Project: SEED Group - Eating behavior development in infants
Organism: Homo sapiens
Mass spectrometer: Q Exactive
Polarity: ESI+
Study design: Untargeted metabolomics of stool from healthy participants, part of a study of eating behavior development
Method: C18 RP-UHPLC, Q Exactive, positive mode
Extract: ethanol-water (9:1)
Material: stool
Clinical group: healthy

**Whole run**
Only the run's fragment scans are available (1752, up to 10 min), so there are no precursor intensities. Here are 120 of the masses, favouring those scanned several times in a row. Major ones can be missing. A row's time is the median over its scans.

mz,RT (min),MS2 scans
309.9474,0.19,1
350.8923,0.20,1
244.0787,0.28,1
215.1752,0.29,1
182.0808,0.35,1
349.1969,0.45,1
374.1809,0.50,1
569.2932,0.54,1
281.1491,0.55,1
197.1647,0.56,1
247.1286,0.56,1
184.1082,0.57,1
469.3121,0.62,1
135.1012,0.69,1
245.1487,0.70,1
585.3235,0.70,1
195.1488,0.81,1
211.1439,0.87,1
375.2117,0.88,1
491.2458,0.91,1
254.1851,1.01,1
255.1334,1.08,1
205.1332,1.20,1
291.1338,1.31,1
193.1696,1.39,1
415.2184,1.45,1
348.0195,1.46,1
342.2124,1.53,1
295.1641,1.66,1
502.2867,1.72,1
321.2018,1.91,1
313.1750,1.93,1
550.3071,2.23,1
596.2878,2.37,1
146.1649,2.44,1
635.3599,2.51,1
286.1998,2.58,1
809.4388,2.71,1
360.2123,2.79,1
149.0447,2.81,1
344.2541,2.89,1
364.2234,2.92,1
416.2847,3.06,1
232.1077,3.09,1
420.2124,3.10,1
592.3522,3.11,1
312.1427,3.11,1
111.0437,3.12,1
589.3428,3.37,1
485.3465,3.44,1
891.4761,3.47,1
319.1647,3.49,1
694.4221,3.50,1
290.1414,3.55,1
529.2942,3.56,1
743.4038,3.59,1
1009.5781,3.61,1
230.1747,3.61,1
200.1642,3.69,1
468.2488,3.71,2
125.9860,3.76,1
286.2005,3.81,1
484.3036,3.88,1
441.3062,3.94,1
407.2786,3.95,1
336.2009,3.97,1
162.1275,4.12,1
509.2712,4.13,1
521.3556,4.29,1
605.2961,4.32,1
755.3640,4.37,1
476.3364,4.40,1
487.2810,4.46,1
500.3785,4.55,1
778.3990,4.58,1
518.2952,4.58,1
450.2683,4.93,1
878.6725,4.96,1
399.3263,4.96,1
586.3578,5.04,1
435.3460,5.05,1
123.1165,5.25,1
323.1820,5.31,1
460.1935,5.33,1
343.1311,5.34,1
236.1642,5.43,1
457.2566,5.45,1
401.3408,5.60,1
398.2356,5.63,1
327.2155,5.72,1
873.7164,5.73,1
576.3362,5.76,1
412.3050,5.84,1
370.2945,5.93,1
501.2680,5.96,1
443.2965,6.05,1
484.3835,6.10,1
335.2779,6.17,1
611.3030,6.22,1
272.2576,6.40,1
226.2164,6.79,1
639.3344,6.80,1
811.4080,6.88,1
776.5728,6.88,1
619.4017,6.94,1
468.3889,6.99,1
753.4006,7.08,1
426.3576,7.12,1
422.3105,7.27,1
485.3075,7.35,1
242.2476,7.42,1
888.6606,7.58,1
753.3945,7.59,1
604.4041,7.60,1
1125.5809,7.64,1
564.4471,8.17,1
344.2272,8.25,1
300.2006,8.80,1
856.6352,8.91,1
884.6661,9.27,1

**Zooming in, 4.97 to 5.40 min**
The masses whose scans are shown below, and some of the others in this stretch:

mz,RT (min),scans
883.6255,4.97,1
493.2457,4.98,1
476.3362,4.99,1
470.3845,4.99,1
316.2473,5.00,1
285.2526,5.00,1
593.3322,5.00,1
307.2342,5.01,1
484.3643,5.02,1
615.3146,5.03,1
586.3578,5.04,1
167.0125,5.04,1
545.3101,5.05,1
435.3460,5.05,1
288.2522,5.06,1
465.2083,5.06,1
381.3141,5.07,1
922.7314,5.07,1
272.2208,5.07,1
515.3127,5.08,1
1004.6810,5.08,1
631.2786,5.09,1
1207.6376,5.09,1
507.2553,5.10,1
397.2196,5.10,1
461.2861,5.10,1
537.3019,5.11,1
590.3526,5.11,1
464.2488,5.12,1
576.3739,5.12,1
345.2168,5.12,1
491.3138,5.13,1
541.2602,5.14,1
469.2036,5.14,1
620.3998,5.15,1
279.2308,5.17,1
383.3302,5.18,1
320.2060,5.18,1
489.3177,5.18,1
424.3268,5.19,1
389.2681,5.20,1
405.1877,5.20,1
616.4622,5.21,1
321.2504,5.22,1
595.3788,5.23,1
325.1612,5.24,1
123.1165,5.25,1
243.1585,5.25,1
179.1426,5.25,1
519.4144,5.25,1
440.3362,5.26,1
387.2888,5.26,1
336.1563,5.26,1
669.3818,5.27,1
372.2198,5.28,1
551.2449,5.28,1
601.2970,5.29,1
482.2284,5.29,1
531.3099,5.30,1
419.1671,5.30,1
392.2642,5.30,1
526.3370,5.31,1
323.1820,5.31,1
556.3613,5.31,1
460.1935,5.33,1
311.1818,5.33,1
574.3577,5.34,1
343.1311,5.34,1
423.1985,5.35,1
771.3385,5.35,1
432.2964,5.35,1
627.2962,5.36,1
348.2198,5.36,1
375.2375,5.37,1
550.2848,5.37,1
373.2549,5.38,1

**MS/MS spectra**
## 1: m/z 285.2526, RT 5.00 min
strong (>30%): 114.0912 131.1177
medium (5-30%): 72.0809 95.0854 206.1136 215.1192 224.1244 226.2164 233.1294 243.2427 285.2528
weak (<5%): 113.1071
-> Likely formula C16H32N2O2 ([M+H]+, ion C16H33N2O2+).
Chance of each structure for C16H32N2O2 [M+H]+: CCCCCCCCCC(=O)NCCCCNC(C)=O (in silico), p=0.20; none of these, p=0.80
Peak formulas, by exact mass: 72.0809 = C4H10N+; 95.0854 = C7H11+ (C9H22N2O2 lost); 113.1071 = C6H13N2+ (C10H20O2 lost); 114.0912 = C6H12NO+ (C10H21NO lost); 131.1177 = C6H15N2O+ (C10H18O lost); 226.2164 = C14H28NO+ (C2H5NO lost); 243.2427 = C14H31N2O+ (C2H2O lost); 285.2528 = C16H33N2O2+ precursor

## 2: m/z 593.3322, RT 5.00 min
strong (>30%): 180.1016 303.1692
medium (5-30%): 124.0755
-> Likely Urobilinogen, CCC1=C(C)C(Cc2[nH]c(Cc3[nH]c(CC4NC(=O)C(C)=C4CC)c(C)c3CCC(=O)O)c(CCC(=O)O)c2C)NC1=O (C33H44N4O6, [M+H]+). Class: Tetrapyrroles and derivatives.
Chance of each structure for C33H44N4O6 [M+H]+: Urobilinogen, CCC1=C(C)C(Cc2[nH]c(Cc3[nH]c(CC4NC(=O)C(C)=C4CC)c(C)c3CCC(=O)O)c(CCC(=O)O)c2C)NC1=O, p=0.70; CCC1=C(C)C(Cc2[nH]c(Cc3[nH]c(CC4NC(=O)C(CC)=C4C)c(C)c3CCC(=O)O)c(CCC(=O)O)c2C)NC1=O, p=0.06; none of these, p=0.24
Peak formulas, by exact mass: 124.0755 = C7H10NO+; 180.1016 = C10H14NO2+; 303.1692 = C17H23N2O3+

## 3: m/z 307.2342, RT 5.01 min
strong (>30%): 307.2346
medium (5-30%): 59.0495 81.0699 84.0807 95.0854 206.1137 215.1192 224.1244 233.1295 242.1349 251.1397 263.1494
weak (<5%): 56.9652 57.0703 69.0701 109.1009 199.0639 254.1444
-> Comes out with scan 1, and together they fit one molecule, C16H32N2O2, as [M+H]+ there and [M+Na]+ here. The ion is then C16H32N2NaO2+.

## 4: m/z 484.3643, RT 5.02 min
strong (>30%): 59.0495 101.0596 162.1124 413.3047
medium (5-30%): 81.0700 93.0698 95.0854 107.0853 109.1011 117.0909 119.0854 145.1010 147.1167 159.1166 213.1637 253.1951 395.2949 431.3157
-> Composition C27H50NO6+; not identified further. A better scan would help confirm this.
Peak formulas, by exact mass: 59.0495 = C3H7O+; 81.0700 = C6H9+; 93.0698 = C7H9+; 95.0854 = C7H11+; 101.0596 = C5H9O2+; 107.0853 = C8H11+; 109.1011 = C8H13+; 117.0909 = C6H13O2+; 119.0854 = C9H11+; 145.1010 = C11H13+; 147.1167 = C11H15+; 159.1166 = C12H15+; 162.1124 = C7H16NO3+; 213.1637 = C16H21+; 253.1951 = C19H25+; 395.2949 = C27H39O2+; 413.3047 = C27H41O3+; 431.3157 = C27H43O4+ (2 H2O + NH3 lost)

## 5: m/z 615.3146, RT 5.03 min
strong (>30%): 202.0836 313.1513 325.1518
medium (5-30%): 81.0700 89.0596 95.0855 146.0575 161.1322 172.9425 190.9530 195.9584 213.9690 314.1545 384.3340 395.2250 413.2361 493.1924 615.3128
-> Comes out with scan 2, and the two masses fit one molecule, C33H44N4O6, as [M+H]+ there and [M+Na]+ here. [M+Na]+ of C33H44N4O6; best candidate, uncertain: Urobilinogen, CCC1=C(C)C(Cc2[nH]c(Cc3[nH]c(CC4NC(=O)C(C)=C4CC)c(C)c3CCC(=O)O)c(CCC(=O)O)c2C)NC1=O. Class: Tetrapyrroles and derivatives.
Chance of each structure for C33H44N4O6 [M+Na]+: Urobilinogen, CCC1=C(C)C(Cc2[nH]c(Cc3[nH]c(CC4NC(=O)C(C)=C4CC)c(C)c3CCC(=O)O)c(CCC(=O)O)c2C)NC1=O, p=0.57; CCC1=C(C)C(Cc2[nH]c(Cc3[nH]c(CC4NC(=O)C(CC)=C4C)c(C)c3CCC(=O)O)c(CCC(=O)O)c2C)NC1=O, p=0.07; none of these, p=0.36
Peak formulas, by exact mass: 81.0700 = C6H9+; 95.0855 = C7H11+; 146.0575 = C7H9NNaO+; 161.1322 = C12H17+; 202.0836 = C10H13NNaO2+; 395.2250 = C17H32N4NaO5+; 413.2361 = C17H34N4NaO6+; 615.3128 = C33H44N4NaO6+ precursor

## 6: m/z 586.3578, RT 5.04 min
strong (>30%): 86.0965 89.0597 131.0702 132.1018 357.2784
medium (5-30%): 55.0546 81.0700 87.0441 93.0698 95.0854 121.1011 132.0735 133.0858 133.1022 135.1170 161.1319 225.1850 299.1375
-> Best ion formula, uncertain: C30H52NO10+. A better scan would help confirm this.
Peak formulas, by exact mass: 55.0546 = C4H7+; 81.0700 = C6H9+; 87.0441 = C4H7O2+; 89.0597 = C4H9O2+; 93.0698 = C7H9+; 95.0854 = C7H11+; 121.1011 = C9H13+; 131.0702 = C6H11O3+; 133.0858 = C6H13O3+; 135.1170 = C10H15+; 161.1319 = C12H17+; 225.1850 = C14H25O2+; 357.2784 = C24H37O2+

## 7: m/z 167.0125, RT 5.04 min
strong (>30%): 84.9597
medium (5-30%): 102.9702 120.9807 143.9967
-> Reads as inorganic or metal-containing ion.

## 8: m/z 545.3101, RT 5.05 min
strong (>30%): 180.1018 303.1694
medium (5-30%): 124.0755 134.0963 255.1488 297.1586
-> Likely formula C32H40N4O4 ([M+H]+, ion C32H41N4O4+).
Peak formulas, by exact mass: 124.0755 = C7H10NO+; 134.0963 = C9H12N+; 180.1018 = C10H14NO2+; 255.1488 = C16H19N2O+; 297.1586 = C18H21N2O2+; 303.1694 = C17H23N2O3+

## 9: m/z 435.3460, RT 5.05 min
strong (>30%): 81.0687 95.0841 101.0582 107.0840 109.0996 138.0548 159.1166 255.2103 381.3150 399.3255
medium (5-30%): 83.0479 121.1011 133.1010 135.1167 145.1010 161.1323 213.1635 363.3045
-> Likely Latimerol, CC(CCCC(CO)CO)C1CCC2C3C(O)CC4CC(O)CCC4(C)C3CC(O)C12C or a close isomer (C27H48O5, [M+H-H2O]+).
Peak formulas, by exact mass: 121.1011 = C9H13+; 133.1010 = C10H13+; 135.1167 = C10H15+; 145.1010 = C11H13+; 159.1166 = C12H15+; 161.1323 = C12H17+; 213.1635 = C16H21+; 363.3045 = C27H39+; 381.3150 = C27H41O+ (3 H2O lost); 399.3255 = C27H43O2+ (2 H2O lost)

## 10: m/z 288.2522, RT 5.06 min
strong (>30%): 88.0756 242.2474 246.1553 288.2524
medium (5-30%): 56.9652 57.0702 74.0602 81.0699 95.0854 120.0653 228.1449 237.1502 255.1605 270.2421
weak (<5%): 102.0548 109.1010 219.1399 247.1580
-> Likely formula C16H33NO3 ([M+H]+, ion C16H34NO3+). Class: Carboxylic acids and derivatives.
Chance of each structure for C16H33NO3 [M+H]+: 2-[dodecyl(2-hydroxyethyl)amino]acetic acid, CCCCCCCCCCCCN(CCO)CC(=O)O, p=0.25; none of these, p=0.75
Peak formulas, by exact mass: 57.0702 = C4H9+; 74.0602 = C3H8NO+; 81.0699 = C6H9+; 88.0756 = C4H10NO+; 95.0854 = C7H11+; 102.0548 = C4H8NO2+ (C12H26O lost); 109.1010 = C8H13+; 120.0653 = C4H10NO3+ (C12H24 lost); 242.2474 = C15H32NO+ (CH2O2 lost); 270.2421 = C16H32NO2+ (H2O lost); 288.2524 = C16H34NO3+ precursor

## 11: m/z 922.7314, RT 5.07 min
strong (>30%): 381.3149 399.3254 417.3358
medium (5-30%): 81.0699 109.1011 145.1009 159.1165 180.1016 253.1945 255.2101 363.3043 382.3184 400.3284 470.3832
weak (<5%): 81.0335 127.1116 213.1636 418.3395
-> Comes out with scan 9, and the two masses fit one molecule, C27H48O5, as [M+H-H2O]+ there and [2M+NH4]+ here. From this scan alone: Likely 5beta-cholestane-3alpha,7alpha,12alpha,24,26-pentol, CC(CO)C(O)CCC(C)C1CCC2C3C(O)CC4CC(O)CCC4(C)C3CC(O)C12C or a close isomer (C27H48O5, [2M+NH4]+). This ion alone may not settle the call.
Peak formulas, by exact mass: 81.0335 = C5H5O+; 81.0699 = C6H9+; 109.1011 = C8H13+; 127.1116 = C8H15O+; 145.1009 = C11H13+; 159.1165 = C12H15+; 180.1016 = C10H14NO2+; 213.1636 = C16H21+; 253.1945 = C19H25+; 255.2101 = C19H27+; 363.3043 = C27H39+; 381.3149 = C27H41O+; 399.3254 = C27H43O2+; 417.3358 = C27H45O3+; 470.3832 = C27H52NO5+

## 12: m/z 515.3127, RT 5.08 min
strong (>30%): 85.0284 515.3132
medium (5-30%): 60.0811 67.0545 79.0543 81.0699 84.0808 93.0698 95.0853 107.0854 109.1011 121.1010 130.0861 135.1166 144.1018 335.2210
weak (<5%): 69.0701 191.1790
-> Ranked ion formulas (unconfirmed): C26H47N2O6S+ 0.11. Small ions: 144.1018 C7H14NO2+, 135.1166 C10H15+, 130.0861 C6H12NO2+, 121.1010 C9H13+, 109.1011 C8H13+, 107.0854 C8H11+, 95.0853 C7H11+, 93.0698 C7H9+, 85.0284 C4H5O2+, 84.0808 C5H10N+, 81.0699 C6H9+, 79.0543 C6H7+, 67.0545 C5H7+, 60.0811 C3H10N+.

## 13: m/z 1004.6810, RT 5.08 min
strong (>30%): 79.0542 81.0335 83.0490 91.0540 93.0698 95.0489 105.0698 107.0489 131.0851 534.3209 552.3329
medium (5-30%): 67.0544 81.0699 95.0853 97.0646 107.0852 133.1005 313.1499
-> Small ions: 133.1005 C10H13+, 131.0851 C10H11+, 107.0852 C8H11+, 107.0489 C7H7O+, 105.0698 C8H9+, 97.0646 C6H9O+, 95.0853 C7H11+, 95.0489 C6H7O+, 93.0698 C7H9+, 91.0540 C7H7+, 83.0490 C5H7O+, 81.0699 C6H9+, 81.0335 C5H5O+, 79.0542 C6H7+, 67.0544 C5H7+.

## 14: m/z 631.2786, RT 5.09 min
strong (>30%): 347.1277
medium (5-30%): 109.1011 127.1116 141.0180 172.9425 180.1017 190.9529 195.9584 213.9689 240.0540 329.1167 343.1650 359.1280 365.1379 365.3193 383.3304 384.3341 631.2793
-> Small ions: 127.1116 C8H15O+, 109.1011 C8H13+.

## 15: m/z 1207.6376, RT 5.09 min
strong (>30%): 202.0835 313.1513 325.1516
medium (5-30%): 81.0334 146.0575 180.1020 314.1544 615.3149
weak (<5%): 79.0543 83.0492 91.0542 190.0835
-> Best ion formula, uncertain: C66H88N8NaO12+.
Peak formulas, by exact mass: 79.0543 = C6H7+; 81.0334 = C5H5O+; 83.0492 = C5H7O+; 91.0542 = C7H7+; 146.0575 = C7H9NNaO+; 180.1020 = C10H14NO2+

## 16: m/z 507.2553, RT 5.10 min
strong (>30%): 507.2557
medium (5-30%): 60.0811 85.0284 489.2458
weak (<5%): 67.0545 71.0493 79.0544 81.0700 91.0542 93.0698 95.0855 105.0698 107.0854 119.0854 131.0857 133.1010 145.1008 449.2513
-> Best ion formula, uncertain: C25H40NaO9+.
Peak formulas, by exact mass: 67.0545 = C5H7+; 71.0493 = C4H7O+; 79.0544 = C6H7+; 81.0700 = C6H9+; 85.0284 = C4H5O2+; 91.0542 = C7H7+; 93.0698 = C7H9+; 95.0855 = C7H11+; 105.0698 = C8H9+; 107.0854 = C8H11+; 119.0854 = C9H11+; 131.0857 = C10H11+; 133.1010 = C10H13+; 145.1008 = C11H13+; 489.2458 = C25H38NaO8+ (H2O lost); 507.2557 = C25H40NaO9+ precursor

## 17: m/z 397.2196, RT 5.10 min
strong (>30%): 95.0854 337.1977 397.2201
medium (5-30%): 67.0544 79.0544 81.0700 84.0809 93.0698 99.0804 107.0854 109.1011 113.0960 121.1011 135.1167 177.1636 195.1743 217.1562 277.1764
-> Mass differences fit C2H4O2 to 337.1977, C6H12O6 to 217.1562. Small ions: 135.1167 C10H15+, 121.1011 C9H13+, 113.0960 C7H13O+, 109.1011 C8H13+, 107.0854 C8H11+, 99.0804 C6H11O+, 95.0854 C7H11+, 93.0698 C7H9+, 84.0809 C5H10N+, 81.0700 C6H9+, 79.0544 C6H7+, 67.0544 C5H7+.

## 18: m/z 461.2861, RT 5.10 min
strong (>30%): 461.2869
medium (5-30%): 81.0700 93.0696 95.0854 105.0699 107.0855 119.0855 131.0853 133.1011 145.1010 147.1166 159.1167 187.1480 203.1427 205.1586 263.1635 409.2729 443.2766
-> Mass differences fit H2O to 443.2766. Small ions: 159.1167 C12H15+, 147.1166 C11H15+, 145.1010 C11H13+, 133.1011 C10H13+, 131.0853 C10H11+, 119.0855 C9H11+, 107.0855 C8H11+, 105.0699 C8H9+, 95.0854 C7H11+, 93.0696 C7H9+, 81.0700 C6H9+.

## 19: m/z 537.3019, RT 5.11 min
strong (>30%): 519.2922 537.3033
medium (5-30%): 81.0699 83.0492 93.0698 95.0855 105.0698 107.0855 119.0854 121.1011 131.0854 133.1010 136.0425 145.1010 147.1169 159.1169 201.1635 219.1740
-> Likely formula C27H46O9 ([M+Na]+, ion C27H46NaO9+). This ion alone may not settle the call.
Peak formulas, by exact mass: 81.0699 = C6H9+; 83.0492 = C5H7O+; 93.0698 = C7H9+; 95.0855 = C7H11+; 105.0698 = C8H9+; 107.0855 = C8H11+; 119.0854 = C9H11+; 121.1011 = C9H13+; 131.0854 = C10H11+; 133.1010 = C10H13+; 145.1010 = C11H13+; 147.1169 = C11H15+; 159.1169 = C12H15+; 201.1635 = C15H21+; 219.1740 = C15H23O+; 519.2922 = C27H44NaO8+ (H2O lost); 537.3033 = C27H46NaO9+ precursor

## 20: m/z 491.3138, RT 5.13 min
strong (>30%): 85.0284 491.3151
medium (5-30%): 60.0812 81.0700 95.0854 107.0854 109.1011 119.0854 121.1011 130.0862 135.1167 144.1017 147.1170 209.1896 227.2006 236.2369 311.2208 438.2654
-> Ranked ion formulas (unconfirmed): C24H47N2O6S+ 0.26. Small ions: 147.1170 C11H15+, 144.1017 C7H14NO2+, 135.1167 C10H15+, 130.0862 C6H12NO2+, 121.1011 C9H13+, 119.0854 C9H11+, 109.1011 C8H13+, 107.0854 C8H11+, 95.0854 C7H11+, 85.0284 C4H5O2+, 81.0700 C6H9+, 60.0812 C3H10N+.

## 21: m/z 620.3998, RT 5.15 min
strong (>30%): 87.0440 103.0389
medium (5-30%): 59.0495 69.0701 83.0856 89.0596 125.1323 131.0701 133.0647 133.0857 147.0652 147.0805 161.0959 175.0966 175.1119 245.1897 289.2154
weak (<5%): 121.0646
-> Likely formula C31H54O11 ([M+NH4]+, ion C31H58NO11+).
Chance of each structure for C31H54O11 [M+NH4]+: O=C(O)COCCOCCOCCOCCOCCOCCOCCOc1ccc(CCCCCCCCCO)cc1 (in silico), p=0.15; none of these, p=0.85
Peak formulas, by exact mass: 59.0495 = C3H7O+; 69.0701 = C5H9+; 83.0856 = C6H11+; 87.0440 = C4H7O2+; 89.0596 = C4H9O2+; 103.0389 = C4H7O3+; 121.0646 = C8H9O+; 125.1323 = C9H17+; 131.0701 = C6H11O3+; 133.0647 = C9H9O+; 133.0857 = C6H13O3+; 147.0652 = C6H11O4+; 147.0805 = C10H11O+; 161.0959 = C11H13O+; 175.0966 = C8H15O4+; 175.1119 = C12H15O+; 245.1897 = C17H25O+; 289.2154 = C19H29O2+

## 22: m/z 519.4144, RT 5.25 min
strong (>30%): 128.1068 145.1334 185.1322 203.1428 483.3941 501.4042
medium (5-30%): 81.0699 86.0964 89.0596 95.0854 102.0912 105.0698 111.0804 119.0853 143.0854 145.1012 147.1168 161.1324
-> Likely formula C31H54N2O4 ([M+H]+, ion C31H55N2O4+).
Chance of each structure for C31H54N2O4 [M+H]+: CC(=O)NCCCCCNC(=O)CCC(C)C1CCC2C3CC(O)C4CC(O)CCC4(C)C3CCC12C (in silico), p=0.09; CC(=O)NCCCCCNC(=O)CCC(C)C1CCC2C3CCC4CC(O)CCC4(C)C3CC(O)C12C (in silico), p=0.05; N-acetyl-cadaverine-CDCA, CC(=O)NCCCCCNC(=O)CCC(C)C1CCC2C3C(O)CC4CC(O)CCC4(C)C3CCC12C (in silico), p=0.03; none of these, p=0.83
Peak formulas, by exact mass: 81.0699 = C6H9+; 86.0964 = C5H12N+; 95.0854 = C7H11+; 102.0912 = C5H12NO+; 105.0698 = C8H9+; 111.0804 = C7H11O+; 119.0853 = C9H11+; 128.1068 = C7H14NO+; 143.0854 = C11H11+; 145.1012 = C11H13+; 145.1334 = C7H17N2O+; 147.1168 = C11H15+; 161.1324 = C12H17+; 185.1322 = C14H17+; 203.1428 = C14H19O+; 483.3941 = C31H51N2O2+ (2 H2O lost); 501.4042 = C31H53N2O3+ (H2O lost)

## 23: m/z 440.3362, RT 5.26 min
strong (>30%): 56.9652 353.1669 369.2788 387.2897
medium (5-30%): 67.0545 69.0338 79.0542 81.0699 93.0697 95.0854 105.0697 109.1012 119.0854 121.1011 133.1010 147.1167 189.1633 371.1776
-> Tentatively Homocholic acid, CC(CCCC(=O)O)C1CCC2C3C(O)CC4CC(O)CCC4(C)C3CC(O)C12C or a related isomer (C25H42O5, [M+NH4]+). Class: Steroids and steroid derivatives.
Peak formulas, by exact mass: 67.0545 = C5H7+; 69.0338 = C4H5O+; 79.0542 = C6H7+; 81.0699 = C6H9+; 93.0697 = C7H9+; 95.0854 = C7H11+; 105.0697 = C8H9+; 109.1012 = C8H13+; 119.0854 = C9H11+; 121.1011 = C9H13+; 133.1010 = C10H13+; 147.1167 = C11H15+; 189.1633 = C14H21+; 369.2788 = C25H37O2+; 387.2897 = C25H39O3+ (2 H2O + NH3 lost)

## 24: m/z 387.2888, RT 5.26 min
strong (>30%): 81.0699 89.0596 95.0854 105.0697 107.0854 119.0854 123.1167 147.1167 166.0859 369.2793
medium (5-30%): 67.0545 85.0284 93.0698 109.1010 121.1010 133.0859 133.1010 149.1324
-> Appears at about the same time as scan 23, and together they fit one molecule, C25H42O5, as [M+NH4]+ there and [M+H-2H2O]+ here. Going by this scan only: Mass differences fit H2O to 369.2793. Small ions: 149.1324 C11H17+, 147.1167 C11H15+, 133.1010 C10H13+, 133.0859 C6H13O3+, 123.1167 C9H15+, 121.1010 C9H13+, 119.0854 C9H11+, 109.1010 C8H13+, 107.0854 C8H11+, 105.0697 C8H9+, 95.0854 C7H11+, 93.0698 C7H9+, 89.0596 C4H9O2+, 85.0284 C4H5O2+, 81.0699 C6H9+, 67.0545 C5H7+.

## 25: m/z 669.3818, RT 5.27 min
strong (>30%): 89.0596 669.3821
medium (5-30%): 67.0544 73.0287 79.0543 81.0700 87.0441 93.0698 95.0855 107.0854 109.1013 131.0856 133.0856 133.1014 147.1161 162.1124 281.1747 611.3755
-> Small ions: 162.1124 C7H16NO3+, 147.1161 C11H15+, 133.1014 C10H13+, 133.0856 C6H13O3+, 131.0856 C10H11+, 109.1013 C8H13+, 107.0854 C8H11+, 95.0855 C7H11+, 93.0698 C7H9+, 89.0596 C4H9O2+, 87.0441 C4H7O2+, 81.0700 C6H9+, 79.0543 C6H7+, 73.0287 C3H5O2+, 67.0544 C5H7+.

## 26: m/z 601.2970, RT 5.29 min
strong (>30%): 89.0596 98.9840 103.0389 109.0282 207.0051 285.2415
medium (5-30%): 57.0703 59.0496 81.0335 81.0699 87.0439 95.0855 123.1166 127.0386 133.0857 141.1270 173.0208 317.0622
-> A weak lead: PI 17:0, C26H49O13P, [M+H]+.
Peak formulas, by exact mass: 57.0703 = C4H9+; 59.0496 = C3H7O+; 81.0335 = C5H5O+; 81.0699 = C6H9+; 87.0439 = C4H7O2+; 89.0596 = C4H9O2+; 95.0855 = C7H11+; 98.9840 = H4O4P+; 103.0389 = C4H7O3+; 109.0282 = C6H5O2+; 123.1166 = C9H15+; 127.0386 = C6H7O3+; 133.0857 = C6H13O3+; 141.1270 = C9H17O+; 173.0208 = C3H10O6P+; 207.0051 = C6H8O6P+; 285.2415 = C17H33O3+; 317.0622 = C9H18O10P+

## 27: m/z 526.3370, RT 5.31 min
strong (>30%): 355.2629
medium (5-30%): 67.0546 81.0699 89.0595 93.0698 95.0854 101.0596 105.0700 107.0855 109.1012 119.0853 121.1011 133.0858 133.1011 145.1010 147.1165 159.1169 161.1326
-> Likely formula C28H44O8 ([M+NH4]+, ion C28H48NO8+). Class: Steroids and steroid derivatives.
Chance of each structure for C28H44O8 [M+NH4]+: CA Succinoyl AP1 5, CC(CCC(=O)O)C1CCC2C3C(O)CC4CC(OC(=O)CCC(=O)O)CCC4(C)C3CC(O)C12C, p=0.29; none of these, p=0.71
Peak formulas, by exact mass: 67.0546 = C5H7+; 81.0699 = C6H9+; 93.0698 = C7H9+; 95.0854 = C7H11+; 101.0596 = C5H9O2+; 105.0700 = C8H9+; 107.0855 = C8H11+; 109.1012 = C8H13+; 119.0853 = C9H11+; 121.1011 = C9H13+; 133.1011 = C10H13+; 145.1010 = C11H13+; 147.1165 = C11H15+; 159.1169 = C12H15+; 161.1326 = C12H17+

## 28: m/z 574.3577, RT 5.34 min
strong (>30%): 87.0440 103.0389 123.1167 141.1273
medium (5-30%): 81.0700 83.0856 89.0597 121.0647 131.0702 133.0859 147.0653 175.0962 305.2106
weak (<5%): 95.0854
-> Ranked ion formulas (unconfirmed): C29H52NO10+ 0.81. If C29H52NO10+: peaks explained: 305.2106 C19H29O3+, 175.0962 C8H15O4+, 147.0653 C6H11O4+, 141.1273 C9H17O+, 133.0859 C6H13O3+, 131.0702 C6H11O3+, 123.1167 C9H15+, 121.0647 C8H9O+, 103.0389 C4H7O3+, 95.0854 C7H11+, 89.0597 C4H9O2+, 87.0440 C4H7O2+, 83.0856 C6H11+, 81.0700 C6H9+.

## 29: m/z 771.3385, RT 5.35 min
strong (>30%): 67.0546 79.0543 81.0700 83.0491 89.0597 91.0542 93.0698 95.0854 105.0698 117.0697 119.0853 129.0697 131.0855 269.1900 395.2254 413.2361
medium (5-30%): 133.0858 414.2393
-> Small ions: 133.0858 C6H13O3+, 131.0855 C10H11+, 129.0697 C10H9+, 119.0853 C9H11+, 117.0697 C9H9+, 105.0698 C8H9+, 95.0854 C7H11+, 93.0698 C7H9+, 91.0542 C7H7+, 89.0597 C4H9O2+, 83.0491 C5H7O+, 81.0700 C6H9+, 79.0543 C6H7+, 67.0546 C5H7+.

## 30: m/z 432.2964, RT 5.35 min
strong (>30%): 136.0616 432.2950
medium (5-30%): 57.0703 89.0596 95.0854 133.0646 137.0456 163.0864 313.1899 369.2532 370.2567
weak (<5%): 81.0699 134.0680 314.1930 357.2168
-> Best ion formula, uncertain: C23H38N5O3+.
Peak formulas, by exact mass: 57.0703 = C4H9+; 81.0699 = C6H9+; 95.0854 = C7H11+; 133.0646 = C9H9O+; 136.0616 = C5H6N5+; 137.0456 = C5H5N4O+; 163.0864 = C9H11N2O+; 313.1899 = C19H25N2O2+ (C4H13N3O lost); 357.2168 = C21H29N2O3+ (C2H9N3 lost); 432.2950 = C23H38N5O3+ precursor

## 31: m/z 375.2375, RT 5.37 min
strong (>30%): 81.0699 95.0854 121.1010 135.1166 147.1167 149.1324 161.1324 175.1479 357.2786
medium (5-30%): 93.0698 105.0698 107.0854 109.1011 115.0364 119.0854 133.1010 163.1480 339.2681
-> Likely formula C19H34O7 ([M+H]+, ion C19H35O7+). This ion alone may not settle the call.
Peak formulas, by exact mass: 81.0699 = C6H9+; 93.0698 = C7H9+; 95.0854 = C7H11+; 105.0698 = C8H9+; 107.0854 = C8H11+; 109.1011 = C8H13+; 119.0854 = C9H11+; 121.1010 = C9H13+; 133.1010 = C10H13+; 135.1166 = C10H15+; 147.1167 = C11H15+; 149.1324 = C11H17+; 161.1324 = C12H17+; 163.1480 = C12H19+; 175.1479 = C13H19+

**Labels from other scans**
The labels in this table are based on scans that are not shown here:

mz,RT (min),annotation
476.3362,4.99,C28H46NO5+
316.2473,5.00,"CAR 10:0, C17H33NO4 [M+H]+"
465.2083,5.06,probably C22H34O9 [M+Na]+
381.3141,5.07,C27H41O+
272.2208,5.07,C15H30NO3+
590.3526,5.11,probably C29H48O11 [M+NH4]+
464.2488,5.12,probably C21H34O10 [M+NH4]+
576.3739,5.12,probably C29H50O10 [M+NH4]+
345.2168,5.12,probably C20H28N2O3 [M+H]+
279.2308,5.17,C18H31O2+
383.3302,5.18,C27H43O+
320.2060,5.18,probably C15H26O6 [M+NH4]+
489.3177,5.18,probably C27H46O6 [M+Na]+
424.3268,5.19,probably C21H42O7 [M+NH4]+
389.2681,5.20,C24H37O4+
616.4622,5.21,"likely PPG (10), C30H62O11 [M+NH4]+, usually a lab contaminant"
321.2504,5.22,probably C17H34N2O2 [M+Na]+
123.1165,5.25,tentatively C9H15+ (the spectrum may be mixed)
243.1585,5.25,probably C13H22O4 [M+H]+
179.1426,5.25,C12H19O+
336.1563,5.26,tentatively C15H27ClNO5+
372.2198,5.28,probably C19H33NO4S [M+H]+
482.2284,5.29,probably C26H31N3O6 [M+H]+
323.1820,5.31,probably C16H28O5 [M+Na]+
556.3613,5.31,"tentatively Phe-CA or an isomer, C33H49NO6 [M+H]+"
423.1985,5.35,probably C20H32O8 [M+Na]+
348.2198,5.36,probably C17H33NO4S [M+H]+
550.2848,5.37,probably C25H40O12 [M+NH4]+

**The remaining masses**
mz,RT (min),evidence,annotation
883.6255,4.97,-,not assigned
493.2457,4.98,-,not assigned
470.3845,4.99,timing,probably [M+NH4]+ of the molecule that gives 435.3460 (likely Latimerol or an isomer)
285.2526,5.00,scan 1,probably C16H32N2O2 [M+H]+
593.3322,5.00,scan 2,"likely Urobilinogen, C33H44N4O6 [M+H]+"
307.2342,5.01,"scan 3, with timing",probably [M+Na]+ of the molecule that gives 285.2526 (C16H32N2O2)
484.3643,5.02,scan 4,probably C27H50NO6+
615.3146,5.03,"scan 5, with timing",probably [M+Na]+ of the molecule that gives 593.3322 (likely Urobilinogen)
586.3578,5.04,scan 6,tentatively C30H52NO10+
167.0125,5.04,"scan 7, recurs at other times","probably an inorganic or metal-containing ion (perhaps background, or a peak's tail)"
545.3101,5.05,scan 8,probably C32H40N4O4 [M+H]+
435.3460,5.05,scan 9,"likely Latimerol or an isomer, C27H48O5 [M+H-H2O]+"
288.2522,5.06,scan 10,probably C16H33NO3 [M+H]+
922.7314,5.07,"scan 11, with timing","likely 5beta-cholestane-3alpha,7alpha,12alpha,24,26-pentol or an isomer, C27H48O5 [2M+NH4]+, though it may just be [2M+NH4]+ of the molecule that gives 435.3460 (likely Latimerol or an isomer)"
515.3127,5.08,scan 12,not assigned
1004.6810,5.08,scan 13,not assigned
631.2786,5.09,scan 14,not assigned
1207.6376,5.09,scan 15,tentatively C66H88N8NaO12+
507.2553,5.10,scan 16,tentatively C25H40NaO9+
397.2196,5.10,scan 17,not assigned
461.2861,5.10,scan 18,not assigned
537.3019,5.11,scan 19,probably C27H46O9 [M+Na]+
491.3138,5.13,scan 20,not assigned
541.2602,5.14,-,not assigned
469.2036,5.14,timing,probably [M+Na]+ of the molecule that gives 464.2488 (C21H34O10)
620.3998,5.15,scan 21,probably C31H54O11 [M+NH4]+
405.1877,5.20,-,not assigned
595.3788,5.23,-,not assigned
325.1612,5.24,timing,probably [M+Na]+ of the molecule that gives 320.2060 (C15H26O6)
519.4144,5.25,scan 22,probably C31H54N2O4 [M+H]+
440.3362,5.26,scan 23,"tentatively Homocholic acid or an isomer, C25H42O5 [M+NH4]+"
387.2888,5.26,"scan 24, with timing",probably [M+H-2H2O]+ of the molecule that gives 440.3362 (tentatively Homocholic acid or an isomer)
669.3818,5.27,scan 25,not assigned
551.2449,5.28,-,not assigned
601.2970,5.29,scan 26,"tentatively PI 17:0, C26H49O13P [M+H]+"
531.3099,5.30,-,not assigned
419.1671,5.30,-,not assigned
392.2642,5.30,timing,probably [M+NH4]+ of the molecule that gives 375.2375 (C19H34O7)
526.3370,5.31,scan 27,probably C28H44O8 [M+NH4]+
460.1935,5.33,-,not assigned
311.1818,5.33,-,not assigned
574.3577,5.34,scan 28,not assigned
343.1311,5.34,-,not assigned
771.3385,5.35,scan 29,not assigned
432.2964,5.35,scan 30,tentatively C23H38N5O3+
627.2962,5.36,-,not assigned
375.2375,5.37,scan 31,probably C19H34O7 [M+H]+
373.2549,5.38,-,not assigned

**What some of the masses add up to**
- At 5.00 min, 2 masses probably come from one molecule, C16H32N2O2: 285.2526 [M+H]+ and 307.2342 [M+Na]+.
- At 5.00 min, 2 masses probably come from one molecule, likely Urobilinogen (C33H44N4O6): 593.3322 [M+H]+ and 615.3146 [M+Na]+.
- At 5.05 min, 2 masses probably come from one molecule, likely Latimerol or an isomer (C27H48O5): 435.3460 [M+H-H2O]+ and 470.3845 [M+NH4]+.
- At 5.12 min, 2 masses probably come from one molecule, C21H34O10: 464.2488 [M+NH4]+ and 469.2036 [M+Na]+.
- At 5.18 min, 2 masses probably come from one molecule, C15H26O6: 320.2060 [M+NH4]+ and 325.1612 [M+Na]+.
- At 5.26 min, 2 masses probably come from one molecule, tentatively Homocholic acid or an isomer (C25H42O5): 440.3362 [M+NH4]+ and 387.2888 [M+H-2H2O]+.
- At 5.37 min, 2 masses probably come from one molecule, C19H34O7: 375.2375 [M+H]+ and 392.2642 [M+NH4]+.